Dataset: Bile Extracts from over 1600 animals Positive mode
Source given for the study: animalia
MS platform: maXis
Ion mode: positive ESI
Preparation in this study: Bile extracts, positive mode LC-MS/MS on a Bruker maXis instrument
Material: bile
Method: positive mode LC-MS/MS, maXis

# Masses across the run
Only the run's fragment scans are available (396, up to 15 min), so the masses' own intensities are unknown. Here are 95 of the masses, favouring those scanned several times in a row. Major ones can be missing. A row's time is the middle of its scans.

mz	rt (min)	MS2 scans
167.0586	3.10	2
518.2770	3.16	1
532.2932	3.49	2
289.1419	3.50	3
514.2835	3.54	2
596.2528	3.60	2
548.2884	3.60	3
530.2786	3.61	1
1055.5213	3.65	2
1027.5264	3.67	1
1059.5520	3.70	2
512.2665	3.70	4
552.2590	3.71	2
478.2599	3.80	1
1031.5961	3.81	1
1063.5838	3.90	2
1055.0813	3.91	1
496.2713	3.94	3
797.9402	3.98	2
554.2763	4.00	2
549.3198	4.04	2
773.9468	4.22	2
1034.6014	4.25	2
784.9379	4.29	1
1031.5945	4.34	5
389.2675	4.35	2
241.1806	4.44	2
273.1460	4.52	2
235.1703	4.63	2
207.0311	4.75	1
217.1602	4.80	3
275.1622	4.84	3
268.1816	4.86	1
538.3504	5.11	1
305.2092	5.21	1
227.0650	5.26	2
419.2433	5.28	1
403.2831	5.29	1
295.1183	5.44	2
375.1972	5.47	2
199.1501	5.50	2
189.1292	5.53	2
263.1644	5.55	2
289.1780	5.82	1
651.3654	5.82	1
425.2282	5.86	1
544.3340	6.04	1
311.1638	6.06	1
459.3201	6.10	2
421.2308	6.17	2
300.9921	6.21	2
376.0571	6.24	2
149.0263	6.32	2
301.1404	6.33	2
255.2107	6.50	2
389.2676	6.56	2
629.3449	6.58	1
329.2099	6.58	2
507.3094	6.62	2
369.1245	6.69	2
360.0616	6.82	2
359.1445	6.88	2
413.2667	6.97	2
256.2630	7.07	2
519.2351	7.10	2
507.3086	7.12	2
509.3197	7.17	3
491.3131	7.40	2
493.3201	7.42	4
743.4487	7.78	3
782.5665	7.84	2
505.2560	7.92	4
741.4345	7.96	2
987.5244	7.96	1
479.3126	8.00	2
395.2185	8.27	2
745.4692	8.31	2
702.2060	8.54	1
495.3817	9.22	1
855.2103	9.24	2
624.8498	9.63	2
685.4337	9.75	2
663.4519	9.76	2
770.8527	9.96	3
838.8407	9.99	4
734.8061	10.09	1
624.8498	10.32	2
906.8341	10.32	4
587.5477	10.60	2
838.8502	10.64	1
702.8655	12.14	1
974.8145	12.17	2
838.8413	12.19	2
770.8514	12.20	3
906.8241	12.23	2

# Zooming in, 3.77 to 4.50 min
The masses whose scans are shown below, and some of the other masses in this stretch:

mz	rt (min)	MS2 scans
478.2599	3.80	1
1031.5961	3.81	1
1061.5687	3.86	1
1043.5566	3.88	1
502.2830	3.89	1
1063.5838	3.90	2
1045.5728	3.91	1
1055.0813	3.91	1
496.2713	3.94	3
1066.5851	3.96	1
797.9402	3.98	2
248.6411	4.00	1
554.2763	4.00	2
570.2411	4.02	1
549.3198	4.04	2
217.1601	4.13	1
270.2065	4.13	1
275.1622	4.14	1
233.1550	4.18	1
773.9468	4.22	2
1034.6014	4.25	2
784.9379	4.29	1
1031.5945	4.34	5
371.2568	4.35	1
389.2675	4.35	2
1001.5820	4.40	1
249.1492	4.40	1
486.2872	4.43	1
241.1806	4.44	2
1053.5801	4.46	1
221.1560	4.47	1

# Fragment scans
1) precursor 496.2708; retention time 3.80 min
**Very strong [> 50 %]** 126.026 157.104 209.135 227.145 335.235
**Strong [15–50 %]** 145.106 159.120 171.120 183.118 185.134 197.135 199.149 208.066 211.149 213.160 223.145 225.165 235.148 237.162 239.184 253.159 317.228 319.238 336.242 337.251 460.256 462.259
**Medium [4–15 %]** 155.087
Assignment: Likely formula C26H45NO8S ([M+H-2H2O]+, ion C26H42NO6S+). Class: Steroids and steroid derivatives.
Peak assignments:
- m/z 145.106 C8H17S+
- m/z 155.087 C12H11+
- m/z 157.104 C9H17S+
- m/z 159.120 C9H19S+
- m/z 183.118 C14H15+
- m/z 185.134 C14H17+
- m/z 199.149 C15H19+
- m/z 208.066 C7H14NO4S+
- m/z 211.149 C16H19+
- m/z 225.165 C17H21+
- m/z 235.148 C18H19+
- m/z 239.184 C15H27S+
- m/z 253.159 C18H21O+
- m/z 335.235 C24H31O+
- m/z 336.242 C16H34NO6+
- m/z 337.251 C24H33O+
- m/z 460.256 C26H38NO4S+ loss of 2 H2O

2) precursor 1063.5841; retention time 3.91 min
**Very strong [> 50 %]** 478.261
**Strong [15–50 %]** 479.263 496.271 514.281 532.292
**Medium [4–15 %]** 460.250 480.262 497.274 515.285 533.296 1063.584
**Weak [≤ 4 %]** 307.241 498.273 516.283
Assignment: Elutes with scan 1, and the two masses fit one molecule, C26H45NO8S, as [M+H-2H2O]+ there and [2M+H]+ here. So this ion is probably C52H91N2O16S2+.

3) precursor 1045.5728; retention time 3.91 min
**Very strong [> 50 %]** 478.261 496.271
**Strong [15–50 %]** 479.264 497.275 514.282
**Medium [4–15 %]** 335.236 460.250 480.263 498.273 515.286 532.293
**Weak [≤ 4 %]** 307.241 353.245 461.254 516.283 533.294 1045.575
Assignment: Best ion formula, uncertain: C52H89N2O15S2+. Another ion of the same compound would help confirm this.

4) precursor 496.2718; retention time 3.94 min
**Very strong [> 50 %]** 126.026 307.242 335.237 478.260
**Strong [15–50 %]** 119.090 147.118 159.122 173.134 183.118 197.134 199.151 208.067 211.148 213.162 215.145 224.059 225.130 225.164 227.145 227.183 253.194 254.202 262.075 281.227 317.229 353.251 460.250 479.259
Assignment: Composition C26H42NO6S+; not identified further.
Candidates, with the chance of each:
- CC(CC(O)C(=O)NCCS(=O)(=O)O)C1CCC2C3C(O)CC4CC(O)CCC4(C)C3CC(O)C12C as [M+H-2H2O]+ (11%)
- CC(CCC(=O)NCCS(=O)(=O)O)C1CCC2C3=CCC4CC(O)CCC4(C)C3CC(=O)C21C as [M+H]+ (in silico) (8%)
- not listed (81%)
Peak assignments:
- m/z 119.090 C6H15S+
- m/z 147.118 C11H15+
- m/z 159.122 C9H19S+
- m/z 173.134 C13H17+
- m/z 183.118 C14H15+
- m/z 197.134 C15H17+
- m/z 208.067 C7H14NO4S+
- m/z 211.148 C16H19+
- m/z 215.145 C15H19O+
- m/z 224.059 C7H14NO5S+
- m/z 225.164 C17H21+
- m/z 253.194 C19H25+
- m/z 281.227 C21H29+
- m/z 307.242 C23H31+
- m/z 335.237 C24H31O+
- m/z 460.250 C26H38NO4S+ loss of 2 H2O
- m/z 478.260 C26H40NO5S+ loss of H2O

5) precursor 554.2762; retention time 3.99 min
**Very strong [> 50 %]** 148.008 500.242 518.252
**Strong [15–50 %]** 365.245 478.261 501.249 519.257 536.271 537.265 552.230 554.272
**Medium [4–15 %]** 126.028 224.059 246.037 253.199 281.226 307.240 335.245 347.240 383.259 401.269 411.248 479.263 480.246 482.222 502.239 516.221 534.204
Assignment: Tentatively CC(CC(O)C(=O)NCCS(=O)(=O)O)C1CCC2C3C(O)CC4CC(O)CCC4(C)C3CC(O)C12C or a related isomer (C26H45NO8S, [M+Na]+).
Candidates for C26H45NO8S [M+Na]+, with the chance of each:
- CC(CC(O)C(=O)NCCS(=O)(=O)O)C1CCC2C3C(O)CC4CC(O)CCC4(C)C3CC(O)C12C (39%)
- CC(CC(O)C(=O)NCCS(=O)(=O)O)C1CC(O)C2C3C(O)CC4CC(O)CCC4(C)C3CCC12C (5%)
- not listed (56%)
Peak assignments:
- m/z 148.008 C4H6NO3S+
- m/z 536.271 C26H43NNaO7S+ loss of H2O

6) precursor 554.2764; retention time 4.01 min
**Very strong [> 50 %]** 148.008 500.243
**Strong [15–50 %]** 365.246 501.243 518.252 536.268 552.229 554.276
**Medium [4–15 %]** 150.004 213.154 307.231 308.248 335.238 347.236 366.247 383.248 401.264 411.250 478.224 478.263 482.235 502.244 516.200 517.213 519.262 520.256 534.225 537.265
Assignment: Tentatively CC(CC(O)C(=O)NCCS(=O)(=O)O)C1CCC2C3C(O)CC4CC(O)CCC4(C)C3CC(O)C12C or a related isomer (C26H45NO8S, [M+Na]+). Class: Steroids and steroid derivatives.
Candidates for C26H45NO8S [M+Na]+, with the chance of each:
- CC(CC(O)C(=O)NCCS(=O)(=O)O)C1CCC2C3C(O)CC4CC(O)CCC4(C)C3CC(O)C12C (39%)
- CC(CC(O)C(=O)NCCS(=O)(=O)O)C1CC(O)C2C3C(O)CC4CC(O)CCC4(C)C3CCC12C (5%)
- not listed (56%)
Peak assignments:
- m/z 148.008 C4H6NO3S+
- m/z 150.004 C3H4NO6+
- m/z 308.248 C15H34NO5+
- m/z 401.264 C23H38NaO4+
- m/z 536.268 C26H43NNaO7S+ loss of H2O
- m/z 554.276 precursor

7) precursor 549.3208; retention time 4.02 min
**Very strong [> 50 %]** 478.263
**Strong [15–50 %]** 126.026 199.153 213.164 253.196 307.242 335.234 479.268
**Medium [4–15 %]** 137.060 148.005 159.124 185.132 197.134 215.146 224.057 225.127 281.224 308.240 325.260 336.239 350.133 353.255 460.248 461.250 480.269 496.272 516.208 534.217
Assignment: Comes out with scan 5, and the two masses fit one molecule, C26H45NO8S, as [M+Na]+ there and [M+NH4]+ here. The ion is then C26H49N2O8S+.
Candidates for C26H45NO8S [M+NH4]+, with the chance of each:
- CC(CC(O)C(=O)NCCS(=O)(=O)O)C1CCC2C3C(O)CC4CC(O)CCC4(C)C3CC(O)C12C (27%)
- CC(CC(O)C(=O)NCCS(=O)(=O)O)C1CC(O)C2C3C(O)CC4CC(O)CCC4(C)C3CCC12C (6%)
- not listed (67%)
Peak assignments:
- m/z 137.060 C8H9O2+
- m/z 185.132 C14H17+
- m/z 197.134 C15H17+
- m/z 199.153 C12H23S+
- m/z 213.164 C16H21+
- m/z 224.057 C10H10NO5+
- m/z 253.196 C19H25+
- m/z 281.224 C16H29N2O2+
- m/z 308.240 C19H34NS+
- m/z 325.260 C20H37OS+
- m/z 335.234 C19H31N2O3+
- m/z 478.263 C26H40NO5S+
- m/z 496.272 C26H42NO6S+ loss of 2 H2O + NH3

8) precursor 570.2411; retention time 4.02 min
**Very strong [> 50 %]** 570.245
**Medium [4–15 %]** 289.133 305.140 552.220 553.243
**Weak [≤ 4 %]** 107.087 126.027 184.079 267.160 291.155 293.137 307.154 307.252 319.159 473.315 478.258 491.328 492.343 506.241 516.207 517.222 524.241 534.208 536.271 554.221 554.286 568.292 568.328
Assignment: Mass differences fit CH2O2 to 524.241. Small ions: 107.087 C8H11+.

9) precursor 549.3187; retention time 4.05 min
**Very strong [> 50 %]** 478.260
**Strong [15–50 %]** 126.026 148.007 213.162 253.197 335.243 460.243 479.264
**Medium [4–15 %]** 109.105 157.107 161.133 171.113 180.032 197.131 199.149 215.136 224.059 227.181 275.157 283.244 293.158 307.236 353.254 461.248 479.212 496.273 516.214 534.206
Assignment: Elutes with scan 5, and the two masses fit one molecule, C26H45NO8S, as [M+Na]+ there and [M+NH4]+ here. The ion is then C26H49N2O8S+.
Peak assignments:
- m/z 148.007 C4H6NO3S+
- m/z 161.133 C12H17+
- m/z 171.113 C8H15N2O2+
- m/z 180.032 C5H10NO4S+
- m/z 199.149 C15H19+
- m/z 227.181 C17H23+
- m/z 253.197 C19H25+
- m/z 460.243 C22H38NO7S+ loss of C4H11NO
- m/z 478.260 C26H40NO5S+
- m/z 496.273 C26H42NO6S+ loss of 2 H2O + NH3

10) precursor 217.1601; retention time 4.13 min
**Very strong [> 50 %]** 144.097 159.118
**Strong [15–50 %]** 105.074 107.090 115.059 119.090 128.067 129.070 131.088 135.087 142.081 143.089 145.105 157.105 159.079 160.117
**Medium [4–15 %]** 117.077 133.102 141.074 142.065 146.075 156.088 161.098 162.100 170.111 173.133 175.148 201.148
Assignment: Best ion formula, uncertain: C15H21O+. Much of the strong signal is not assigned to this ion.

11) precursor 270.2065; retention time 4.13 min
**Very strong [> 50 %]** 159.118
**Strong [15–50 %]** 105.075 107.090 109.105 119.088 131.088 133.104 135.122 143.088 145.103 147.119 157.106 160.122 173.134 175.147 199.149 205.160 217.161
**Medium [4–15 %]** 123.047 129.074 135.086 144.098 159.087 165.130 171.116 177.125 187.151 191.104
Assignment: Composition C15H28NO3+; not identified further. Much of the strong signal is not assigned to this ion.

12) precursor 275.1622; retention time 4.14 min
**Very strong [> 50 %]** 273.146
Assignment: Composition C15H24NaO3+; not identified further. Another ion of the same compound would help confirm this.

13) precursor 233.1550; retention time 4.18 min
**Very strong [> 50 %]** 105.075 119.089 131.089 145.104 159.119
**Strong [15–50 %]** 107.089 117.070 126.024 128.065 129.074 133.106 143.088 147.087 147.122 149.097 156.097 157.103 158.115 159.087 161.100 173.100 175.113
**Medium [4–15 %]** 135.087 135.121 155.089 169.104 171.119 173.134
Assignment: Mass differences fit C2H4O2 to 173.134.

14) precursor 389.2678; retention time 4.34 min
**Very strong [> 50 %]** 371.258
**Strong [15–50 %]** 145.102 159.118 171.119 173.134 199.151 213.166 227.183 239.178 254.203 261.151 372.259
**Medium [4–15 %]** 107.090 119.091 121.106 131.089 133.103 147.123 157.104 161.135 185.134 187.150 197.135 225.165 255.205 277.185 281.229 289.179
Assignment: Tentatively alpha-Phocaecholic acid, CC(CC(O)C(=O)O)C1CCC2C3C(O)CC4CC(O)CCC4(C)C3CC(O)C12C or a related isomer (C24H40O6, [M+H-2H2O]+). Class: Steroids and steroid derivatives.
Candidates for C24H40O6 [M+H-2H2O]+, with the chance of each:
- alpha-Phocaecholic acid, CC(CC(O)C(=O)O)C1CCC2C3C(O)CC4CC(O)CCC4(C)C3CC(O)C12C (39%)
- CC(CC(O)C(=O)O)C1CC(O)C2C3C(O)CC4CC(O)CCC4(C)C3CCC12C (5%)
- CC(CCC(=O)OO)C1CCC2C3C(O)CC4CC(O)CCC4(C)C3CC(O)C12C (4%)
- not listed (52%)
Peak assignments:
- m/z 133.103 C10H13+
- m/z 145.102 C11H13+
- m/z 157.104 C12H13+
- m/z 159.118 C12H15+
- m/z 171.119 C13H15+
- m/z 173.134 C13H17+
- m/z 185.134 C14H17+
- m/z 187.150 C14H19+
- m/z 197.135 C15H17+
- m/z 199.151 C15H19+
- m/z 213.166 C16H21+
- m/z 225.165 C17H21+
- m/z 227.183 C17H23+
- m/z 239.178 C18H23+
- m/z 261.151 C16H21O3+
- m/z 281.229 C21H29+
- m/z 289.179 C18H25O3+
- m/z 371.258 C24H35O3+ loss of H2O

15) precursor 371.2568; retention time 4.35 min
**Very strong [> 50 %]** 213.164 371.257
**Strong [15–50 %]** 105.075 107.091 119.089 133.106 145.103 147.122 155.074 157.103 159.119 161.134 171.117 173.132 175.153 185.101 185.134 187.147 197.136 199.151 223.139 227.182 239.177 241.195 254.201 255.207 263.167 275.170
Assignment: Composition C24H35O3+; not identified further.

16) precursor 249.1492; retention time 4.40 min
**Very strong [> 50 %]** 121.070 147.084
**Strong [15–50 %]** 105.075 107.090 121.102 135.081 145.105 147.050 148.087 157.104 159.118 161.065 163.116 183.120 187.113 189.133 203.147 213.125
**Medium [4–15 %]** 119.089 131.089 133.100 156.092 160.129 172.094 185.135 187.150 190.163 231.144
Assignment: Composition C15H21O3+; not identified further. Much of the strong signal is not assigned to this ion.

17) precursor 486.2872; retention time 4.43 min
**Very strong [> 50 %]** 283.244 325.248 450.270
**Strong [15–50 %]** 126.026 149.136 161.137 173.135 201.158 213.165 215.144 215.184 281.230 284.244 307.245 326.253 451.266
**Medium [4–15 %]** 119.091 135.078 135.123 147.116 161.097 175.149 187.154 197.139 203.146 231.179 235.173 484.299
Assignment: Level 3: C25H43NO6S | [M+H]+ | C(C)(CC(=O)NCCS(=O)(=O)O)C1CCC2C3C(O)CC4CC(O)CCC4(C)C3CCC12C or isomer.
Peak assignments:
- m/z 147.116 C11H15+
- m/z 161.137 C9H21S+
- m/z 175.149 C13H19+
- m/z 213.165 C16H21+
- m/z 215.144 C15H19O+
- m/z 215.184 C13H27S+
- m/z 281.230 C18H33S+
- m/z 284.244 C17H34NS+
- m/z 450.270 C25H40NO4S+ loss of 2 H2O

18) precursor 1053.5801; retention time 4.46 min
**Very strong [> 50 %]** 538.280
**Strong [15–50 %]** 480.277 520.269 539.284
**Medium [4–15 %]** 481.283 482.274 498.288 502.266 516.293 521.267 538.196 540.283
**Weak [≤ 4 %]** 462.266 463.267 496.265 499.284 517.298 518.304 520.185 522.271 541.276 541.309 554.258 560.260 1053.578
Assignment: Composition C52H90N2NaO14S2+; not identified further. Much of the strong signal is not assigned to this ion.

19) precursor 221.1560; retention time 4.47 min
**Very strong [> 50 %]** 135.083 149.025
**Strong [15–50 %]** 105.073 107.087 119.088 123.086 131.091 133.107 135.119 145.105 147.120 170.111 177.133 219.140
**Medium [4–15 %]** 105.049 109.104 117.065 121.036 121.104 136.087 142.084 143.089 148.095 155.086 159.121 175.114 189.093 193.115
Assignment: Mass differences fit C2H6O to 175.114. Small ions: 107.087 C8H11+.

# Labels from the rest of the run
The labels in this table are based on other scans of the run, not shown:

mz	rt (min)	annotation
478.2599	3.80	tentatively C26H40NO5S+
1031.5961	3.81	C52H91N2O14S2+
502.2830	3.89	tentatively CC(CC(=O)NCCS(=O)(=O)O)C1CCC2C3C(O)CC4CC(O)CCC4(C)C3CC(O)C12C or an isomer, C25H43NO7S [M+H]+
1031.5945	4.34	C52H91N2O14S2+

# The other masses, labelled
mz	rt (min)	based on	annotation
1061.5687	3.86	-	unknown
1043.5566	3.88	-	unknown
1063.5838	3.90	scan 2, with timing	probably [2M+H]+ of the molecule that gives 496.2713 (C26H45NO8S)
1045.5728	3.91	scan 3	tentatively C52H89N2O15S2+
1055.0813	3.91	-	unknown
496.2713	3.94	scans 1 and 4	probably C26H45NO8S [M+H-2H2O]+
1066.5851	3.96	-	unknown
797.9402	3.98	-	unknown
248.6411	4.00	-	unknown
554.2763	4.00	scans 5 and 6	tentatively CC(CC(O)C(=O)NCCS(=O)(=O)O)C1CCC2C3C(O)CC4CC(O)CCC4(C)C3CC(O)C12C or an isomer, C26H45NO8S [M+Na]+
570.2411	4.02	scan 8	unknown
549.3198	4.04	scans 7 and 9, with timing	probably [M+NH4]+ of the molecule that gives 554.2763 (C26H45NO8S)
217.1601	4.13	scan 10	tentatively C15H21O+ (the spectrum may be mixed)
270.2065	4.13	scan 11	probably C15H28NO3+ (the spectrum may be mixed)
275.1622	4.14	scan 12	probably C15H24NaO3+
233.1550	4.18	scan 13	unknown
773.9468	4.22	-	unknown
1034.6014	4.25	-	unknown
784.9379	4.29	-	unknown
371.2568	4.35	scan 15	probably C24H35O3+
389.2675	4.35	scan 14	tentatively alpha-Phocaecholic acid or an isomer, C24H40O6 [M+H-2H2O]+
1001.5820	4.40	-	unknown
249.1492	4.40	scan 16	probably C15H21O3+ (the spectrum may be mixed)
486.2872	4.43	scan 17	tentatively CC(CC(=O)NCCS(=O)(=O)O)C1CCC2C3C(O)CC4CC(O)CCC4(C)C3CCC12C or an isomer, C25H43NO6S [M+H]+
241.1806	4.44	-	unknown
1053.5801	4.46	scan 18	probably C52H90N2NaO14S2+ (the spectrum may be mixed)
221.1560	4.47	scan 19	unknown

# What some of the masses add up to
- At 3.94 min, 2 masses probably come from one molecule, C26H45NO8S: 496.2713 [M+H-2H2O]+ and 1063.5838 [2M+H]+.
- At 4.00 min, 2 masses probably come from one molecule, tentatively CC(CC(O)C(=O)NCCS(=O)(=O)O)C1CCC2C3C(O)CC4CC(O)CCC4(C)C3CC(O)C12C or an isomer (C26H45NO8S): 554.2763 [M+Na]+ and 549.3198 [M+NH4]+.